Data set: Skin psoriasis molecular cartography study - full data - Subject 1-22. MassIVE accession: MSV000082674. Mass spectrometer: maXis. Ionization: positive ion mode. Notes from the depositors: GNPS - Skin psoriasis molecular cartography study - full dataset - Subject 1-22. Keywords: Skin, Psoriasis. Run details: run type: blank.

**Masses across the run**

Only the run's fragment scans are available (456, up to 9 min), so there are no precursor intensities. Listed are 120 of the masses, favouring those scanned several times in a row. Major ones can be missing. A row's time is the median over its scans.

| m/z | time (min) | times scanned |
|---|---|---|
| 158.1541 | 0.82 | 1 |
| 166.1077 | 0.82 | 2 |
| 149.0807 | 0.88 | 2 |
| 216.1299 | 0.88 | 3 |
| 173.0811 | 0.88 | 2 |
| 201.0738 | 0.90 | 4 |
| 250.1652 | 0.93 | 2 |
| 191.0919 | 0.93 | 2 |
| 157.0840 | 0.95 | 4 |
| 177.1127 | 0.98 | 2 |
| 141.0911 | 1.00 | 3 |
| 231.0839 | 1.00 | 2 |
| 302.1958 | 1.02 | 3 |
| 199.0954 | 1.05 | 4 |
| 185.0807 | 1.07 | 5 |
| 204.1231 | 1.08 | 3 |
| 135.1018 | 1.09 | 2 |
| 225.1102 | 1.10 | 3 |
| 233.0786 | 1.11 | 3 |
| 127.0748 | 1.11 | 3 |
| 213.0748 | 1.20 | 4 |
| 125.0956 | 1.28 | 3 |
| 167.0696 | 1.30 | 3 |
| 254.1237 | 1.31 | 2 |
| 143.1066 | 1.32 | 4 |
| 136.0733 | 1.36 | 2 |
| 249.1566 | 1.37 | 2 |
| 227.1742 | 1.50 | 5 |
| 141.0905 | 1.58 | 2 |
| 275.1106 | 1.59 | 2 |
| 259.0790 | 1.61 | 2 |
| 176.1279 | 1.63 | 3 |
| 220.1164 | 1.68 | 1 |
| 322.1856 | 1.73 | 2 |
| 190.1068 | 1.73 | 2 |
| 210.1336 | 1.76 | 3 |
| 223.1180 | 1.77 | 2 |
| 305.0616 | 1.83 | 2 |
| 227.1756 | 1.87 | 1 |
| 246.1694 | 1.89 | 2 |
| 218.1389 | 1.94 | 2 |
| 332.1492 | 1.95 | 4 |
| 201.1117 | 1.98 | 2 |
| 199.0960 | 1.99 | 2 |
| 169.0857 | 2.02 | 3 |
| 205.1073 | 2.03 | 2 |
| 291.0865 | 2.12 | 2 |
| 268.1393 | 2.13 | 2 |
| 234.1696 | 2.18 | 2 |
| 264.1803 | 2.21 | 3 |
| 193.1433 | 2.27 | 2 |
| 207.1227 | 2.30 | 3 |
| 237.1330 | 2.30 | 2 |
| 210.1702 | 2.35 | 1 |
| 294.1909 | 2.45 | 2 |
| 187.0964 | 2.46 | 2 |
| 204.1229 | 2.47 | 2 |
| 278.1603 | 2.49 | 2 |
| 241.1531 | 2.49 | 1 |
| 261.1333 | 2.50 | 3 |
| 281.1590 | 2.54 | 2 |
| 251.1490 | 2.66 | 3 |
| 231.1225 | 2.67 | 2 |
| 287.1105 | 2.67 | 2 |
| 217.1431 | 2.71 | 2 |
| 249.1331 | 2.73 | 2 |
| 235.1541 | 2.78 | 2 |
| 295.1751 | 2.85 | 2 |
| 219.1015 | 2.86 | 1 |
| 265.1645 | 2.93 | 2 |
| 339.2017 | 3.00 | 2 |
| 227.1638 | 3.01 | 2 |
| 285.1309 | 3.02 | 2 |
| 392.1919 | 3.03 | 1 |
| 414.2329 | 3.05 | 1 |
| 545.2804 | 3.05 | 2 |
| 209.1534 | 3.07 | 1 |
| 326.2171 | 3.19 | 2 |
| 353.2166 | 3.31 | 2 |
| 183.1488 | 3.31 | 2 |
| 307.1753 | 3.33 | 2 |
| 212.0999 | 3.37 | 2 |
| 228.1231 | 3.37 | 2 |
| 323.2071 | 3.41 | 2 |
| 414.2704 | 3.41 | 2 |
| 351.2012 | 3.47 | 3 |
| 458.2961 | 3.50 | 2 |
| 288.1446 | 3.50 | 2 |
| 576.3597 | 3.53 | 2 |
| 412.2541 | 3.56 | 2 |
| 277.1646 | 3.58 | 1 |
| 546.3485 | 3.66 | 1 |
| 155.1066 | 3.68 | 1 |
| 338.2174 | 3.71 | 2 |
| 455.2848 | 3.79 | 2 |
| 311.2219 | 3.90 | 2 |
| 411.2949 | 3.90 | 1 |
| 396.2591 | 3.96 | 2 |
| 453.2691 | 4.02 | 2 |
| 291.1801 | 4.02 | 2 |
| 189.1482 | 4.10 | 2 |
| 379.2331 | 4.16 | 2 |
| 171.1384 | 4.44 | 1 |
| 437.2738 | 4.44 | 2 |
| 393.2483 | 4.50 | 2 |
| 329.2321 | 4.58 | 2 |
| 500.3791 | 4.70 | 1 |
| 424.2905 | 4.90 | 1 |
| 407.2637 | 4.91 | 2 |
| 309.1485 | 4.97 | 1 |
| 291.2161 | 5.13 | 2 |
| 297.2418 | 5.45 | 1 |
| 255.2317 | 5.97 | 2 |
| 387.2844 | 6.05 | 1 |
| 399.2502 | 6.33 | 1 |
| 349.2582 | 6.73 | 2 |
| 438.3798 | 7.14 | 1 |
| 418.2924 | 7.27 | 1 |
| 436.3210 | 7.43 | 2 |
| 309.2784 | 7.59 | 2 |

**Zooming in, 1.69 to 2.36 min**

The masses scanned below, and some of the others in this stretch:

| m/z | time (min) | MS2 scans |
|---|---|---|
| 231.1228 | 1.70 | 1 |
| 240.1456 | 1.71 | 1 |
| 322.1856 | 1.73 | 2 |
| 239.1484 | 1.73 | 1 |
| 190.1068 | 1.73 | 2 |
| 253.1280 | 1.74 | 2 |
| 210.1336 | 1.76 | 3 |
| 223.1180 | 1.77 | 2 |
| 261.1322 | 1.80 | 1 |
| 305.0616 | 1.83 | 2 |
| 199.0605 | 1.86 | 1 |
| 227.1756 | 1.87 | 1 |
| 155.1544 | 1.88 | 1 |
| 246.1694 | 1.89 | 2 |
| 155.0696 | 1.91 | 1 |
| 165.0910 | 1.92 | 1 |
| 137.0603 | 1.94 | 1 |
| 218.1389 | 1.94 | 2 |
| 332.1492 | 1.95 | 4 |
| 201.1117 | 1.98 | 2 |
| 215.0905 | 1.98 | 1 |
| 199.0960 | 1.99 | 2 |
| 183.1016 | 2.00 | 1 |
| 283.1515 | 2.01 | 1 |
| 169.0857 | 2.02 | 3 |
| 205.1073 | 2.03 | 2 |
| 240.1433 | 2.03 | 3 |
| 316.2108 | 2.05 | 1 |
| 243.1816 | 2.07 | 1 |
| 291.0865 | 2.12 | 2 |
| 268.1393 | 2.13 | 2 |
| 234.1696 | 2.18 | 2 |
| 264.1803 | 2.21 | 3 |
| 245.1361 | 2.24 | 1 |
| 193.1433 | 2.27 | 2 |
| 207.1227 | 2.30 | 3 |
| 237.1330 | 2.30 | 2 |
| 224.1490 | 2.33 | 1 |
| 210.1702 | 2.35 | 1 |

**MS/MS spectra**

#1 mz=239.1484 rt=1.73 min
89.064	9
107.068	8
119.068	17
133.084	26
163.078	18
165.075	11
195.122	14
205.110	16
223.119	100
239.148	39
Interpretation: [M+H]+ of C10H22O6; a weak lead is pentaethylene glycol, OCCOCCOCCOCCOCCO or something close to it. A better scan would help confirm this. Confidence 0.67.
Chance of each structure for C10H22O6 [M+H]+:
pentaethylene glycol, OCCOCCOCCOCCOCCO 0.31
something else 0.69

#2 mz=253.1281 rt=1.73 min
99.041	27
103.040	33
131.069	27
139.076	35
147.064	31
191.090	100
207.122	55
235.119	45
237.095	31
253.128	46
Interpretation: Mass differences fit H2O to 235.119, CH2O2 to 207.122. Best ion formula, uncertain: C10H21O7+.

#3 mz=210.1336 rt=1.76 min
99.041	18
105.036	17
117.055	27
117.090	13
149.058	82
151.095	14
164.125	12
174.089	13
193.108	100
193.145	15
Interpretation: Mass differences fit NH3 to 193.108. Best ion formula, uncertain: C8H20NO5+. This spectrum alone may not be enough to confirm it.

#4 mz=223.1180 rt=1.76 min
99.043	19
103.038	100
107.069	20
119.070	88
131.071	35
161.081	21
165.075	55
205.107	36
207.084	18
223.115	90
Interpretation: Mass differences fit H2O to 205.107. Small ions: 119.070 C5H11O3+, 107.069 C4H11O3+, 103.038 C4H7O3+. Formula candidates: C9H19O6+, score 0.91. The first would be C9H18O6 as [M+H]+. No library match.

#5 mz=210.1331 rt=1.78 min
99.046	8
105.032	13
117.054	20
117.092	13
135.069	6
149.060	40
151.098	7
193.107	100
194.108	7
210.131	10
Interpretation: Mass differences fit NH3 to 193.107. Best ion formula, uncertain: C8H20NO5+. Confidence 0.59.

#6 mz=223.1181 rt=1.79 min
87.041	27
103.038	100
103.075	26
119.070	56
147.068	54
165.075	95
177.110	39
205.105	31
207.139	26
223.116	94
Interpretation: Best ion formula, uncertain: C9H19O6+.

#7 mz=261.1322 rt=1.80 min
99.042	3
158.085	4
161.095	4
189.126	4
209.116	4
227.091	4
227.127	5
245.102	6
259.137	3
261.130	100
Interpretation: Comes out with scan 1, and the two masses fit one molecule, C10H22O6, as [M+H]+ there and [M+Na]+ here. The ion is then C10H22NaO6+.

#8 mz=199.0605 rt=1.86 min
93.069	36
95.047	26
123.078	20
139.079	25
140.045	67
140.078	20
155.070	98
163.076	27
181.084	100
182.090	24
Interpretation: Mass differences fit CO2 to 155.070. The ion is C9H11O5+. Much of the strong signal is not assigned to this ion.

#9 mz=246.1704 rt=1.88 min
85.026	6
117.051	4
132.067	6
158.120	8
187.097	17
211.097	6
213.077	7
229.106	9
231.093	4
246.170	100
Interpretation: Mass differences fit C3H9N to 187.097. Best ion formula, uncertain: C12H24NO4+. A better scan would help confirm this.

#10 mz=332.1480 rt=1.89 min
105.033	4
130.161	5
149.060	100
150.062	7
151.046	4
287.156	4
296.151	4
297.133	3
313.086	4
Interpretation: [M+NH4]+ of C18H18O5, probably Diethylene glycol dibenzoate, O=C(OCCOCCOC(=O)c1ccccc1)c1ccccc1. A better scan would help confirm this. Confidence 0.73.
Chance of each structure for C18H18O5 [M+NH4]+:
Diethylene glycol dibenzoate, O=C(OCCOCCOC(=O)c1ccccc1)c1ccccc1 0.73
something else 0.27

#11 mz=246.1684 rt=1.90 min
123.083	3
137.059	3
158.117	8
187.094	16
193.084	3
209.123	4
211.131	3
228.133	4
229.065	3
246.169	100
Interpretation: Mass differences fit H2O + NH3 to 211.131, C3H9N to 187.094. Best ion formula, uncertain: C12H24NO4+. A better scan would help confirm this.

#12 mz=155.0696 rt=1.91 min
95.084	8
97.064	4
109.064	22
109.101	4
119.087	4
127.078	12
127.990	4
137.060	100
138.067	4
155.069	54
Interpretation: Mass differences fit H2O to 137.060, CH2O2 to 109.064. Best ion formula, uncertain: C8H11O3+. Another ion of the same compound would help confirm this. Confidence 0.68.

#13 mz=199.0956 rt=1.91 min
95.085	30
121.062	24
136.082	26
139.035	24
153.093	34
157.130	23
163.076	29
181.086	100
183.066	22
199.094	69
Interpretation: Mass differences fit H2O to 181.086. No formula scored well. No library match.

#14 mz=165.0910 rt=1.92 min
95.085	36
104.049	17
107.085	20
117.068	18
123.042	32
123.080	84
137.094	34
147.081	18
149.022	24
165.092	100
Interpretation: Mass differences fit H2O to 147.081, C2H2O to 123.080. Small ions: 104.049 C7H6N+. No formula scored well. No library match.

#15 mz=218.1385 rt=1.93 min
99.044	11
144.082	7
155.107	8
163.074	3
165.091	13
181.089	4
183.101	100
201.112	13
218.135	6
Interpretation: The ion is C10H20NO4+. Confidence 1.00.

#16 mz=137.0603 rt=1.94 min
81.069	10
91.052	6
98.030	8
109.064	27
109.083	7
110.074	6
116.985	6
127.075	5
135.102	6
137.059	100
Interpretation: C8H9O2+; most likely C8H8O2 as [M+H]+. No structure assigned.

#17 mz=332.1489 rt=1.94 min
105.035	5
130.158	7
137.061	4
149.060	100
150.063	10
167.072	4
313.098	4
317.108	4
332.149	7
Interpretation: [M+NH4]+ of C18H18O5; a weak lead is Diethylene glycol dibenzoate, O=C(OCCOCCOC(=O)c1ccccc1)c1ccccc1 or something close to it. Confidence 0.52.
Chance of each structure for C18H18O5 [M+NH4]+:
Diethylene glycol dibenzoate, O=C(OCCOCCOC(=O)c1ccccc1)c1ccccc1 0.36
something else 0.64

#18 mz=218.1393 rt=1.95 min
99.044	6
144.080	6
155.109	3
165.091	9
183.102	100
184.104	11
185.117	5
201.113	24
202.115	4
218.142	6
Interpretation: C10H20NO4+; most likely C10H16O4 as [M+NH4]+. No structure assigned. Confidence 0.97.
Chance of each structure for C10H16O4 [M+NH4]+:
6,9-dioxo-decanoic acid, CC(=O)CCC(=O)CCCCC(=O)O 0.32
2-[1-(carboxymethyl)cyclohexyl]acetic acid, O=C(O)CC1(CC(=O)O)CCCCC1 0.05
something else 0.63

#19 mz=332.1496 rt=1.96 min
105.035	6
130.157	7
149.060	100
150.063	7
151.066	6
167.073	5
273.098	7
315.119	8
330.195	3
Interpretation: The ion is C18H22NO5+. Confidence 0.96.

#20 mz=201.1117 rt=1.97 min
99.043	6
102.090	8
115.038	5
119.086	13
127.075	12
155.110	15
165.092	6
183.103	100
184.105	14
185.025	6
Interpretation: Appears at about the same time as scan 18, and the two masses fit one molecule, C10H16O4, as [M+NH4]+ there and [M+H]+ here. So this ion is probably C10H17O4+.

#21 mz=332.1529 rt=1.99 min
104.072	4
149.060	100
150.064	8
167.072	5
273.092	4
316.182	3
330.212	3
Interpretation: Best ion formula, uncertain: C15H26NO5S+. Confidence 0.54.

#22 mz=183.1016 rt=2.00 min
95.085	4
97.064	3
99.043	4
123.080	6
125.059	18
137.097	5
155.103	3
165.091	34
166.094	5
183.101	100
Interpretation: Appears at about the same time as scan 18, and together they fit one molecule, C10H16O4, as [M+NH4]+ there and [M+H-H2O]+ here. That would make the ion C10H15O3+.

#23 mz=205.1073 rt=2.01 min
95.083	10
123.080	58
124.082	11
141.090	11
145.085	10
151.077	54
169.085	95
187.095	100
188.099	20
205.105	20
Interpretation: Mass differences fit 2 H2O to 169.085, 3 H2O to 151.077, C2H4O2 to 145.085, CH2O2 + H2O to 141.090. The ion is C9H17O5+. A better scan would help confirm this. Confidence 0.91.

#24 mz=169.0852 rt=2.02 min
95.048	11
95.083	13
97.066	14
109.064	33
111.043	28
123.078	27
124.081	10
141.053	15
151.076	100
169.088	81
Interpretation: Mass differences fit H2O to 151.076, C2H4 to 141.053, C2H4O2 to 109.064. Formula candidates: C9H13O3+, score 0.90. The first would be C9H12O3 as [M+H]+. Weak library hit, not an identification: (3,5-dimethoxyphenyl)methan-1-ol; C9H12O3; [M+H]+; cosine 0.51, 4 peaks.

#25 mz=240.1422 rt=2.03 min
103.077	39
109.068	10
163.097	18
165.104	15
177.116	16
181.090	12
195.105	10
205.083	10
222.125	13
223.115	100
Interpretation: Mass differences fit NH3 to 223.115. No formula scored well. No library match.

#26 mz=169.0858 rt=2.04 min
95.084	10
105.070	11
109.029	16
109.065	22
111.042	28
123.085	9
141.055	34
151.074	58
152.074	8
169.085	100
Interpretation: Mass differences fit C2H4 to 141.055, C2H4O2 to 109.065, CH2O2 + H2O to 105.070. The ion is C9H13O3+. A better scan would help confirm this.

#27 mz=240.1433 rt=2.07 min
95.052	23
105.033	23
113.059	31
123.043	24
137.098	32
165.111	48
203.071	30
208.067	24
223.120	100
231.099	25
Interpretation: Mass differences fit C2H5NO2 to 165.111. No formula scored well. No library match.

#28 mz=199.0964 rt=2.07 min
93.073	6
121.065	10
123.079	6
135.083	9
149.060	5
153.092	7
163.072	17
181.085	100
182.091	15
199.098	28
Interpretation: Mass differences fit H2O to 181.085. C10H15O4+; most likely C10H14O4 as [M+H]+. No structure assigned. Confidence 0.82.
Chance of each structure for C10H14O4 [M+H]+:
CC1OC(=O)C2=C(O)CCCC2C1O 0.09
CC1CC2C(=C(O)CCC2O)C(=O)O1 0.05
2-butyl-4-(hydroxymethyl)uran-3-carboxylic acid, CCCCc1occ(CO)c1C(=O)O 0.03
something else 0.83

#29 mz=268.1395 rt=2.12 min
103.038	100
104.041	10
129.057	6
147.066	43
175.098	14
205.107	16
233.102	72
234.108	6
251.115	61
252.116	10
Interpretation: C10H22NO7+; most likely C10H18O7 as [M+NH4]+. No structure assigned. Confidence 0.97.

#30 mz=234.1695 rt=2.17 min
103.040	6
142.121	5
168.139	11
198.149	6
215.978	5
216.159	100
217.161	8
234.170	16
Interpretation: C11H24NO4+; most likely C11H23NO4 as [M+H]+. No structure assigned. Confidence 0.95.

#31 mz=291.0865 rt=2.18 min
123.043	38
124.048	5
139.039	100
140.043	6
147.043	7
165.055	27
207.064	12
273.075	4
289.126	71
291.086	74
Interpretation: [M+H]+ of C15H14O6, probably epicatechin, Oc1cc(O)c2c(c1)OC(c1ccc(O)c(O)c1)C(O)C2. Confidence 0.80.
Chance of each structure for C15H14O6 [M+H]+:
epicatechin, Oc1cc(O)c2c(c1)OC(c1ccc(O)c(O)c1)C(O)C2 0.80
something else 0.20

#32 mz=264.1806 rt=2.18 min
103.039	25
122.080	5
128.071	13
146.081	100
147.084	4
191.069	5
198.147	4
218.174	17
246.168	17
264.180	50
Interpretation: C12H26NO5+; most likely C12H25NO5 as [M+H]+. No structure assigned. Confidence 0.81.

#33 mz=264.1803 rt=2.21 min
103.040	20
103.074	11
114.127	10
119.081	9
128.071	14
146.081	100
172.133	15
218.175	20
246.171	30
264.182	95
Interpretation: C12H26NO5+; most likely C12H25NO5 as [M+H]+. No structure assigned. Confidence 0.80.

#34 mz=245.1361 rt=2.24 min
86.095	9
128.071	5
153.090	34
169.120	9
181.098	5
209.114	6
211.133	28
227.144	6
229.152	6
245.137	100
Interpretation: Mass differences fit 2 H2O to 209.114. No formula scored well. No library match.

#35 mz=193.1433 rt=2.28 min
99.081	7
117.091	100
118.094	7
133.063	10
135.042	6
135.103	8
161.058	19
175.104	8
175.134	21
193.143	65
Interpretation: C9H21O4+; most likely C9H20O4 as [M+H]+. No structure assigned. Confidence 0.81.

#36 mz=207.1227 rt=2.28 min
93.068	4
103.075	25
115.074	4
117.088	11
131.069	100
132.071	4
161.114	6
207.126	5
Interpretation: C9H19O5+; most likely C9H18O5 as [M+H]+. No structure assigned. A better scan would help confirm this. Confidence 0.92.
Chance of each structure for C9H18O5 [M+H]+:
2-(2-hydroxypropoxy)propyl 2-hydroxypropanoate, CC(O)COC(C)COC(=O)C(C)O 0.15
CC(O)COCC(C)OC(=O)C(C)O (in silico) 0.03
something else 0.82

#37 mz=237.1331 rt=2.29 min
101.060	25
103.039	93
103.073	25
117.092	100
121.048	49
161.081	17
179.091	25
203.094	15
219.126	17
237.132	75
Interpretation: C10H21O6+; most likely C10H20O6 as [M+H]+. No structure assigned. Confidence 0.96.

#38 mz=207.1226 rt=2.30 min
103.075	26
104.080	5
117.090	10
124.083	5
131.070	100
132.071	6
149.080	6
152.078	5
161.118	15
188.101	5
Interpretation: C9H19O5+; most likely C9H18O5 as [M+H]+. No structure assigned. Confidence 0.95.
Chance of each structure for C9H18O5 [M+H]+:
2-(2-hydroxypropoxy)propyl 2-hydroxypropanoate, CC(O)COC(C)COC(=O)C(C)O 0.16
CC(O)COCC(C)OC(=O)C(C)O (in silico) 0.03
CC(O)COC(C)COC(C)C(=O)O (in silico) 0.03
something else 0.78

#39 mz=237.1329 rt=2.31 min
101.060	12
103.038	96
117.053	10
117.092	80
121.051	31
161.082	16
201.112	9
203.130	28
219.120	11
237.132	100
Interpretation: C10H21O6+; most likely C10H20O6 as [M+H]+. No structure assigned. Confidence 0.82.

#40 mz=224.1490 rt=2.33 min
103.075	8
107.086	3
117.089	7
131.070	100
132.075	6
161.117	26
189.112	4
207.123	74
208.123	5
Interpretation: Comes out with scan 36, and together they fit one molecule, C9H18O5, as [M+H]+ there and [M+NH4]+ here. The ion is then C9H22NO5+.

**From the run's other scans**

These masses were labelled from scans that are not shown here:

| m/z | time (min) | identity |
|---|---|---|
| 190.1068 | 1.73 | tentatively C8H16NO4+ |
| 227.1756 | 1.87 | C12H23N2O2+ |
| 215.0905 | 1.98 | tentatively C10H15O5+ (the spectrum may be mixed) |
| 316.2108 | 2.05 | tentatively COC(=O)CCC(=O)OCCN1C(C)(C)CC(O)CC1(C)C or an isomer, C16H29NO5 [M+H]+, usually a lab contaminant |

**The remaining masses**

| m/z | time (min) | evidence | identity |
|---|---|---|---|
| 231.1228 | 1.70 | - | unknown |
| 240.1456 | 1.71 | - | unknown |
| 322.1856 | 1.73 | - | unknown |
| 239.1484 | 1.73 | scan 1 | tentatively pentaethylene glycol or an isomer, C10H22O6 [M+H]+, usually a lab contaminant |
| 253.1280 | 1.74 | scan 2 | tentatively C10H21O7+ |
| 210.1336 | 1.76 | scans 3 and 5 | tentatively C8H20NO5+ |
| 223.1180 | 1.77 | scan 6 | tentatively C9H19O6+ |
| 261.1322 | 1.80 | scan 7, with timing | probably [M+Na]+ of the molecule that gives 239.1484 (tentatively pentaethylene glycol or an isomer), usually a lab contaminant |
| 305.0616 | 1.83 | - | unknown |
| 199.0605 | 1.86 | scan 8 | probably C9H11O5+ (the spectrum may be mixed) |
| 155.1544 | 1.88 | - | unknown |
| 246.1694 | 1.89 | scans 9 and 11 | tentatively C12H24NO4+ |
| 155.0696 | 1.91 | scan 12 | tentatively C8H11O3+ |
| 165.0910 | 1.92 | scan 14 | unknown |
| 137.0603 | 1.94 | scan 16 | probably C8H8O2 [M+H]+ |
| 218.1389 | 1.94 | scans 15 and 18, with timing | probably [M+NH4]+ of the molecule that gives 201.1117 (C10H16O4) |
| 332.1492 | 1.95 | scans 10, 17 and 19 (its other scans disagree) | likely Diethylene glycol dibenzoate, C18H18O5 [M+NH4]+, usually a lab contaminant |
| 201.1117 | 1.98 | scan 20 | probably C10H16O4 [M+H]+ |
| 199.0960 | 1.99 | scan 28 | probably C10H14O4 [M+H]+ |
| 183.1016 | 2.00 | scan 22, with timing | probably [M+H-H2O]+ of the molecule that gives 201.1117 (C10H16O4) |
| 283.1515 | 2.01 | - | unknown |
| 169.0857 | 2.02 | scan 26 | probably C9H13O3+ |
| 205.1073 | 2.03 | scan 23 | probably C9H17O5+ |
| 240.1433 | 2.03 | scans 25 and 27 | unknown |
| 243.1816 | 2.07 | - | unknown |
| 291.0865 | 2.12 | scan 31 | likely epicatechin, C15H14O6 [M+H]+ |
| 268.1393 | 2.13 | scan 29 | probably C10H18O7 [M+NH4]+ |
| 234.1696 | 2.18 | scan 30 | probably C11H23NO4 [M+H]+ |
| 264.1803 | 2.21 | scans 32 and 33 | probably C12H25NO5 [M+H]+ |
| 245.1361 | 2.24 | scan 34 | unknown |
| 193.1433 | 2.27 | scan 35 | probably C9H20O4 [M+H]+ |
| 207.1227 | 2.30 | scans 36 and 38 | probably C9H18O5 [M+H]+ |
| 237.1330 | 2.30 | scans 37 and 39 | probably C10H20O6 [M+H]+ |
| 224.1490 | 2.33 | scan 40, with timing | probably [M+NH4]+ of the molecule that gives 207.1227 (C9H18O5) |
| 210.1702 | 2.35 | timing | probably [M+NH4]+ of the molecule that gives 193.1433 (C9H20O4) |

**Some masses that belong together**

- At 1.73 min, 2 masses probably come from one molecule, tentatively pentaethylene glycol or an isomer (C10H22O6), usually a lab contaminant: 239.1484 [M+H]+ and 261.1322 [M+Na]+.
- At 1.98 min, 3 masses probably come from one molecule, C10H16O4: 201.1117 [M+H]+, 218.1389 [M+NH4]+ and 183.1016 [M+H-H2O]+.
- At 2.27 min, 2 masses probably come from one molecule, C9H20O4: 193.1433 [M+H]+ and 210.1702 [M+NH4]+.
- At 2.30 min, 2 masses probably come from one molecule, C9H18O5: 207.1227 [M+H]+ and 224.1490 [M+NH4]+.